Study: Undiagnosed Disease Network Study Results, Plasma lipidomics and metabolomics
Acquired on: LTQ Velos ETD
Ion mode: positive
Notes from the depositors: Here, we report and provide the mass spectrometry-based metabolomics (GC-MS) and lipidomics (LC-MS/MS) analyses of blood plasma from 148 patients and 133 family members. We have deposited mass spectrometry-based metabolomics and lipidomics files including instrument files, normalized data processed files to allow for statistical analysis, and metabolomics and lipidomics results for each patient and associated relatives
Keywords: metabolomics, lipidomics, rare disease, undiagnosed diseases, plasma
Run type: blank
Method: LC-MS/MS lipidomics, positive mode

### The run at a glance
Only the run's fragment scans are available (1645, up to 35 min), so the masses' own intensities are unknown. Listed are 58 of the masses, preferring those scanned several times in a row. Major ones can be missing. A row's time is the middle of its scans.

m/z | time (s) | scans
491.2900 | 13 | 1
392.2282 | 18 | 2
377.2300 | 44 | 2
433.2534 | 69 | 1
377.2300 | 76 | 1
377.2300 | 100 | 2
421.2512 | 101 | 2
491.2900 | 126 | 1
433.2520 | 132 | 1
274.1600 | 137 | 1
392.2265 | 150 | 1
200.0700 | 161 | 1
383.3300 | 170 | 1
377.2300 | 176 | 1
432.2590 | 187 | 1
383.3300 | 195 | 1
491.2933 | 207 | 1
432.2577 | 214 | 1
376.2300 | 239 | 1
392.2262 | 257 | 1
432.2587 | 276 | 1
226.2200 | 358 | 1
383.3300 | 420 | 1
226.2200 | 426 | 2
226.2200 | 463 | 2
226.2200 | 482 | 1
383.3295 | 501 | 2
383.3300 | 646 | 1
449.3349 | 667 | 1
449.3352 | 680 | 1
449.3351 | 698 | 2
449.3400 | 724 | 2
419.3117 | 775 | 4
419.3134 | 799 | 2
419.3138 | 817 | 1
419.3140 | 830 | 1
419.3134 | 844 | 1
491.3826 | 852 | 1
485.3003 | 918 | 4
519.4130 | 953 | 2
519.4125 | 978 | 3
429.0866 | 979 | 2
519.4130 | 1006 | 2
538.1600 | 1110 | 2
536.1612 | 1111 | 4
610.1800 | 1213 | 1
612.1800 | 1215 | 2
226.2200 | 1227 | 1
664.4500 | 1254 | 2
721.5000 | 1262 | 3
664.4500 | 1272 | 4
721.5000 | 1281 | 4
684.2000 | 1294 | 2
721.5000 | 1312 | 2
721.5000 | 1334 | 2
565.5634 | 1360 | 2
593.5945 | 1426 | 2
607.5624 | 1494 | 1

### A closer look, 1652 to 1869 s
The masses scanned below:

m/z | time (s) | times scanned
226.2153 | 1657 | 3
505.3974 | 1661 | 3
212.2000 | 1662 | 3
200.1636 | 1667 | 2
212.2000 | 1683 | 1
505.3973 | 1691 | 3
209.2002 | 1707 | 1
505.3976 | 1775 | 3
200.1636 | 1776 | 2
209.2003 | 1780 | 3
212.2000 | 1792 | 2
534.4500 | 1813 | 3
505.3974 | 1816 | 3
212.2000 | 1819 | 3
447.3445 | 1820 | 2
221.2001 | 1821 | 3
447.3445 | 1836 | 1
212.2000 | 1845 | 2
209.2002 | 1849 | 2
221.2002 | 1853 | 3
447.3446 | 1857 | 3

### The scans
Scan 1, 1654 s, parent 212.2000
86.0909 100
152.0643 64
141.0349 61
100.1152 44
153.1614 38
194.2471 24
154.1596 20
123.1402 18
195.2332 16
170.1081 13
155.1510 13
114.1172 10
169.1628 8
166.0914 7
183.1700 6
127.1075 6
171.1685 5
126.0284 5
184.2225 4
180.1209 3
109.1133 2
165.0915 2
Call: Tentative composition C13H26NO+. This scan alone may not settle the call. Some main peaks are unassigned, so the spectrum may be mixed.

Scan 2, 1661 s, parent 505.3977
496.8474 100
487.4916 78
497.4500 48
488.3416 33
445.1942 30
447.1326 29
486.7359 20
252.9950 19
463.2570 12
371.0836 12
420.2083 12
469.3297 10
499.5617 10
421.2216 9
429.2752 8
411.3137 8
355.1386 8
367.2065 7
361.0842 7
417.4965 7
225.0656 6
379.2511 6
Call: Tentative composition C30H53N2O4+. This scan alone may not settle the call. Some main peaks are unassigned, so the spectrum may be mixed.

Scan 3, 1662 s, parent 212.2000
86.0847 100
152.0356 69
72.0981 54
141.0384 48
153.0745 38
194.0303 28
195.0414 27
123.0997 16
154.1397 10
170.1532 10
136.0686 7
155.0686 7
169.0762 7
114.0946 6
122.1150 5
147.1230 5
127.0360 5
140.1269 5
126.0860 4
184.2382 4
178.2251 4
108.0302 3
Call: Tentative composition C13H26NO+. This scan alone may not settle the call. Some main peaks are unassigned, so the spectrum may be mixed.

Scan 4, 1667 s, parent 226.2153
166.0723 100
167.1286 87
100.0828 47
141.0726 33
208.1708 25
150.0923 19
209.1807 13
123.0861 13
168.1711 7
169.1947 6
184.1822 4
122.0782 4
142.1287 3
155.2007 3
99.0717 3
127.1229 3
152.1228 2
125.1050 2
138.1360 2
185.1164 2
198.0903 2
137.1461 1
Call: By mass alone: 169.1947 C12H25+.

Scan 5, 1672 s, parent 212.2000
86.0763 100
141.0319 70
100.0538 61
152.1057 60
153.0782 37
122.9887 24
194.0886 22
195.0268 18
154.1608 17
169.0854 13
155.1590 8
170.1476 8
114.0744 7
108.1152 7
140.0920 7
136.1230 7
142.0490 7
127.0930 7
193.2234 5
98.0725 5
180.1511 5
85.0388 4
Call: Tentative composition C13H26NO+. This scan alone may not settle the call. Some main peaks are unassigned, so the spectrum may be mixed.

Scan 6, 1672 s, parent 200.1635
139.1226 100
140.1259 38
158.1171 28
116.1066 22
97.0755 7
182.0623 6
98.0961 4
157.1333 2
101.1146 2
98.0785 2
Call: Tentative composition C11H22NO2+. The call may need more than this one scan.

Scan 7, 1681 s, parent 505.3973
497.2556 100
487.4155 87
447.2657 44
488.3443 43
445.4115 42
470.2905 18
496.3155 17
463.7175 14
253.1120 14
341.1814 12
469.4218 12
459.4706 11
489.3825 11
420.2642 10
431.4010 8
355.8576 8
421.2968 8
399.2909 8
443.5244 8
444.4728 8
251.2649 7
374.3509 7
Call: Tentative composition C30H53N2O4+. This scan alone may not settle the call. Some main peaks are unassigned, so the spectrum may be mixed.

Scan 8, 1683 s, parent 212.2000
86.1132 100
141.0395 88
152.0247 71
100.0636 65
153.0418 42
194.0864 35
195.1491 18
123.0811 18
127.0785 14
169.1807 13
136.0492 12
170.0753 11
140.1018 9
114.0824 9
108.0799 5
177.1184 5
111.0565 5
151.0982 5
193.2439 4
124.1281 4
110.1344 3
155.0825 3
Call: Tentative composition C13H26NO+. This scan alone may not settle the call. Some main peaks are unassigned, so the spectrum may be mixed.

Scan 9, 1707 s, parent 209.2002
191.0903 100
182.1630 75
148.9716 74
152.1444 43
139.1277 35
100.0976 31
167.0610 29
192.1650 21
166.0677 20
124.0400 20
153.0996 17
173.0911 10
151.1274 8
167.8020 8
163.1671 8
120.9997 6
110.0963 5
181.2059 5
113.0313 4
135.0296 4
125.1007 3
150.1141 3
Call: By mass alone: 110.0963 C7H12N+.

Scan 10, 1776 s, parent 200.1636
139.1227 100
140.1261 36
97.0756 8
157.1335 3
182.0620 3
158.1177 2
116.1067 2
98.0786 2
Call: Tentative composition C11H22NO2+. This scan alone may not settle the call.

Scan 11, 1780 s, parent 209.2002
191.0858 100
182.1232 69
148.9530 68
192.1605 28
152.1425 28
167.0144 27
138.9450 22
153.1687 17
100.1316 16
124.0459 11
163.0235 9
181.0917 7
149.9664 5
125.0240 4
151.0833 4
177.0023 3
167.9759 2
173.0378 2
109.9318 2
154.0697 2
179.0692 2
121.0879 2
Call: Tentative composition C13H25N2+. This scan alone may not settle the call. Some main peaks are unassigned, so the spectrum may be mixed.

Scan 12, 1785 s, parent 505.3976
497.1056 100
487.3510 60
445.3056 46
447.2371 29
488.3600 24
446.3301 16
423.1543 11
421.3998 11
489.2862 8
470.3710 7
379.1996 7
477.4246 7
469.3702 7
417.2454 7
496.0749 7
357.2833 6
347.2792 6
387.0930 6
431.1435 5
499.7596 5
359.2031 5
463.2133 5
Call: Tentative composition C30H53N2O4+. This scan alone may not settle the call. Some main peaks are unassigned, so the spectrum may be mixed.

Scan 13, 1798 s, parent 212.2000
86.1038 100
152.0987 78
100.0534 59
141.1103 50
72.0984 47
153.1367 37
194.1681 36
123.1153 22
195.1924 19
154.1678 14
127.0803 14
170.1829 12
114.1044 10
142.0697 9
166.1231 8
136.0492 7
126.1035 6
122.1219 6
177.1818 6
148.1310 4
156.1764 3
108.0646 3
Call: Tentative composition C13H26NO+. This scan alone may not settle the call. Some main peaks are unassigned, so the spectrum may be mixed.

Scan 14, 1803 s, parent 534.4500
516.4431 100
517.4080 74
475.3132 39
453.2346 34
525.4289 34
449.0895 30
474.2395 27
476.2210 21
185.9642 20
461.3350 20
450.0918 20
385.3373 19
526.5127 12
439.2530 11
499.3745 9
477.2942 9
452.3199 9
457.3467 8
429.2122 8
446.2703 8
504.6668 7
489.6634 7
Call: Tentative composition C33H60NO4+.

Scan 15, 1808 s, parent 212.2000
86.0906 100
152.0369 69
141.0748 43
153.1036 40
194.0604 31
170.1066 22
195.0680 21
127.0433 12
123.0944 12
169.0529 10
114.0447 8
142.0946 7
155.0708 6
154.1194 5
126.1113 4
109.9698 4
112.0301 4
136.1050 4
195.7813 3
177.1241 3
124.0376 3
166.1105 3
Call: Tentative composition C13H26NO+. This scan alone may not settle the call. Some main peaks are unassigned, so the spectrum may be mixed.

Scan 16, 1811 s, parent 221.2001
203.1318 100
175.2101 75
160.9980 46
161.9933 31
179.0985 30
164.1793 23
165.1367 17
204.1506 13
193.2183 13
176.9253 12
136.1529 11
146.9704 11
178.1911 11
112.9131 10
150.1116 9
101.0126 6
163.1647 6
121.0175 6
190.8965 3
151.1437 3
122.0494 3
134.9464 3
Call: Mass differences fit C4H8 to 165.1367.

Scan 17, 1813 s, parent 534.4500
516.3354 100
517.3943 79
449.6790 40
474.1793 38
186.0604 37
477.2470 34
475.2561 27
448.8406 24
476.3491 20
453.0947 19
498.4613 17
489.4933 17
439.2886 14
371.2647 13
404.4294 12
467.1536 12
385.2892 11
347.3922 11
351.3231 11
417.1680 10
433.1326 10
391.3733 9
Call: Tentative composition C33H60NO4+. This scan alone may not settle the call. Some main peaks are unassigned, so the spectrum may be mixed.

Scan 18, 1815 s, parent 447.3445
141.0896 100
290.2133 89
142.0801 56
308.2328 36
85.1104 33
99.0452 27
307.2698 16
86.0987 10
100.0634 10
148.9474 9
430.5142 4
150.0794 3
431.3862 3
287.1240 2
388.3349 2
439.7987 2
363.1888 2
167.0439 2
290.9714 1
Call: Tentative composition C28H47O4+. This scan alone may not settle the call. Some main peaks are unassigned, so the spectrum may be mixed.

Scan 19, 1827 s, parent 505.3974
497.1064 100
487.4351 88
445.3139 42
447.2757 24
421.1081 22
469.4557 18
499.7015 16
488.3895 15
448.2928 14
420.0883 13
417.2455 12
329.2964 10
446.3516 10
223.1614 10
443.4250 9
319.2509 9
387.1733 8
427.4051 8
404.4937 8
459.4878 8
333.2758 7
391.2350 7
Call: Tentative composition C30H53N2O4+. This scan alone may not settle the call. Some main peaks are unassigned, so the spectrum may be mixed.

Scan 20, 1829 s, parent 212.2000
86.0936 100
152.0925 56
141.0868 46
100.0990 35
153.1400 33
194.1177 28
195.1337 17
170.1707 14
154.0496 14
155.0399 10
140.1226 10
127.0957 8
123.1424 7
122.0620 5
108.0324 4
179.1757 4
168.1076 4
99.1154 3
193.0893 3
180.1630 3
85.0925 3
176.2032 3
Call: Tentative composition C13H26NO+. This scan alone may not settle the call. Some main peaks are unassigned, so the spectrum may be mixed.

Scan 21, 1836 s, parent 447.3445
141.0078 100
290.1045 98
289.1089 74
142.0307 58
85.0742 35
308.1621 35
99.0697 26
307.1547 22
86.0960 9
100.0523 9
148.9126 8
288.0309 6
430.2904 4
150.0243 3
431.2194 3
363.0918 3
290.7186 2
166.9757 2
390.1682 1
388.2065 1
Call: Tentative composition C28H47O4+. This scan alone may not settle the call. Some main peaks are unassigned, so the spectrum may be mixed.

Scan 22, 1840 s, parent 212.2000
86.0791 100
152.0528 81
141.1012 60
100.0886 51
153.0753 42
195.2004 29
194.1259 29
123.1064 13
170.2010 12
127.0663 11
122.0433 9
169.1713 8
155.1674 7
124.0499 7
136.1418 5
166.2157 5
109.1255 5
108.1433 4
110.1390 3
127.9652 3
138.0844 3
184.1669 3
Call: Tentative composition C13H26NO+. Some main peaks are unassigned, so the spectrum may be mixed.

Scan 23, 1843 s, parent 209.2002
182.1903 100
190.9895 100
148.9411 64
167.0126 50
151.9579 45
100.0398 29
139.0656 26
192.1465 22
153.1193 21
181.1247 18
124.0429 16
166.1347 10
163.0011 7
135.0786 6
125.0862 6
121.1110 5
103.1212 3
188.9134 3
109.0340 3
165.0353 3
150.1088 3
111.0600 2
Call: Mass differences fit HCN to 182.1903.

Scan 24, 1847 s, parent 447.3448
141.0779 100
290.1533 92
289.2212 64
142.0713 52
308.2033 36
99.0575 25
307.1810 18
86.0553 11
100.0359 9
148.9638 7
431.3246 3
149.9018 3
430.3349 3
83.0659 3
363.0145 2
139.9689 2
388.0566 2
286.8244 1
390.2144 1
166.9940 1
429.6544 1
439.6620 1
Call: Tentative composition C28H47O4+. This scan alone may not settle the call. Some main peaks are unassigned, so the spectrum may be mixed.

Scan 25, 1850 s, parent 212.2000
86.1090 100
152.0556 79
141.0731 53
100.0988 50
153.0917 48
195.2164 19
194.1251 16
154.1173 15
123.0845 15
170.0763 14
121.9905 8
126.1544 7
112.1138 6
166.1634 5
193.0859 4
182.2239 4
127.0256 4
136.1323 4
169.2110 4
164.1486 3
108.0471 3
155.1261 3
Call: Tentative composition C13H26NO+. Some main peaks are unassigned, so the spectrum may be mixed.

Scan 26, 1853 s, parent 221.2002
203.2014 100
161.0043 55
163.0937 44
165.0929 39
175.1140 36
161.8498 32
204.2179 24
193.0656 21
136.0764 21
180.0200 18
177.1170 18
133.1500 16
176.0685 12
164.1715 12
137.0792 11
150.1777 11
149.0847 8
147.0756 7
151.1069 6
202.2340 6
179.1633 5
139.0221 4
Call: No confident match or formula.

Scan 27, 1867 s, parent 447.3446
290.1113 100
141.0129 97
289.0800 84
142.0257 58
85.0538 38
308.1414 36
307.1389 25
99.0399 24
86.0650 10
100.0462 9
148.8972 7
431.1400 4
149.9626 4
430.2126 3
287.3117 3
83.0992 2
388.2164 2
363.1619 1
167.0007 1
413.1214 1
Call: Tentative composition C28H47O4+. This scan alone may not settle the call. Some main peaks are unassigned, so the spectrum may be mixed.

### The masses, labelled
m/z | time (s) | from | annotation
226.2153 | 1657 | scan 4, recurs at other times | unlabelled (perhaps background, or a peak's tail)
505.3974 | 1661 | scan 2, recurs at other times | tentatively C30H53N2O4+ (the spectrum may be mixed) (perhaps background, or a peak's tail)
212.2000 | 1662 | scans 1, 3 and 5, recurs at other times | tentatively C13H26NO+ (the spectrum may be mixed) (perhaps background, or a peak's tail)
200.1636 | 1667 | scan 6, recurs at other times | tentatively C11H22NO2+ (perhaps background, or a peak's tail)
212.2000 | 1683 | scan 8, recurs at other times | tentatively C13H26NO+ (the spectrum may be mixed) (perhaps background, or a peak's tail)
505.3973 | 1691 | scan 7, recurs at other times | tentatively C30H53N2O4+ (the spectrum may be mixed) (perhaps background, or a peak's tail)
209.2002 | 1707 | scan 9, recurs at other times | unlabelled (perhaps background, or a peak's tail)
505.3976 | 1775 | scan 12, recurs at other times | tentatively C30H53N2O4+ (the spectrum may be mixed) (perhaps background, or a peak's tail)
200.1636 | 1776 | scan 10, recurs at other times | tentatively C11H22NO2+ (perhaps background, or a peak's tail)
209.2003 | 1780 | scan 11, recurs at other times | tentatively C13H25N2+ (the spectrum may be mixed) (perhaps background, or a peak's tail)
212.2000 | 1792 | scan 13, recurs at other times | tentatively C13H26NO+ (the spectrum may be mixed) (perhaps background, or a peak's tail)
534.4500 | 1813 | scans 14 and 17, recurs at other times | tentatively C33H60NO4+ (perhaps background, or a peak's tail)
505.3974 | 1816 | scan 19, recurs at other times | tentatively C30H53N2O4+ (the spectrum may be mixed) (perhaps background, or a peak's tail)
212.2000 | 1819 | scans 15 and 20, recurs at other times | tentatively C13H26NO+ (the spectrum may be mixed) (perhaps background, or a peak's tail)
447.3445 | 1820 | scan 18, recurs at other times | tentatively C28H47O4+ (the spectrum may be mixed) (perhaps background, or a peak's tail)
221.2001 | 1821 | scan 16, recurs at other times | unlabelled (perhaps background, or a peak's tail)
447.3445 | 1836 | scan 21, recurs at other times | tentatively C28H47O4+ (the spectrum may be mixed) (perhaps background, or a peak's tail)
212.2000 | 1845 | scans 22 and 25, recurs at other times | tentatively C13H26NO+ (the spectrum may be mixed) (perhaps background, or a peak's tail)
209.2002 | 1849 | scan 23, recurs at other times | unlabelled (perhaps background, or a peak's tail)
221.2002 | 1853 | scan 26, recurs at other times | unlabelled (perhaps background, or a peak's tail)
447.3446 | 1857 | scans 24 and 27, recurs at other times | tentatively C28H47O4+ (the spectrum may be mixed) (perhaps background, or a peak's tail)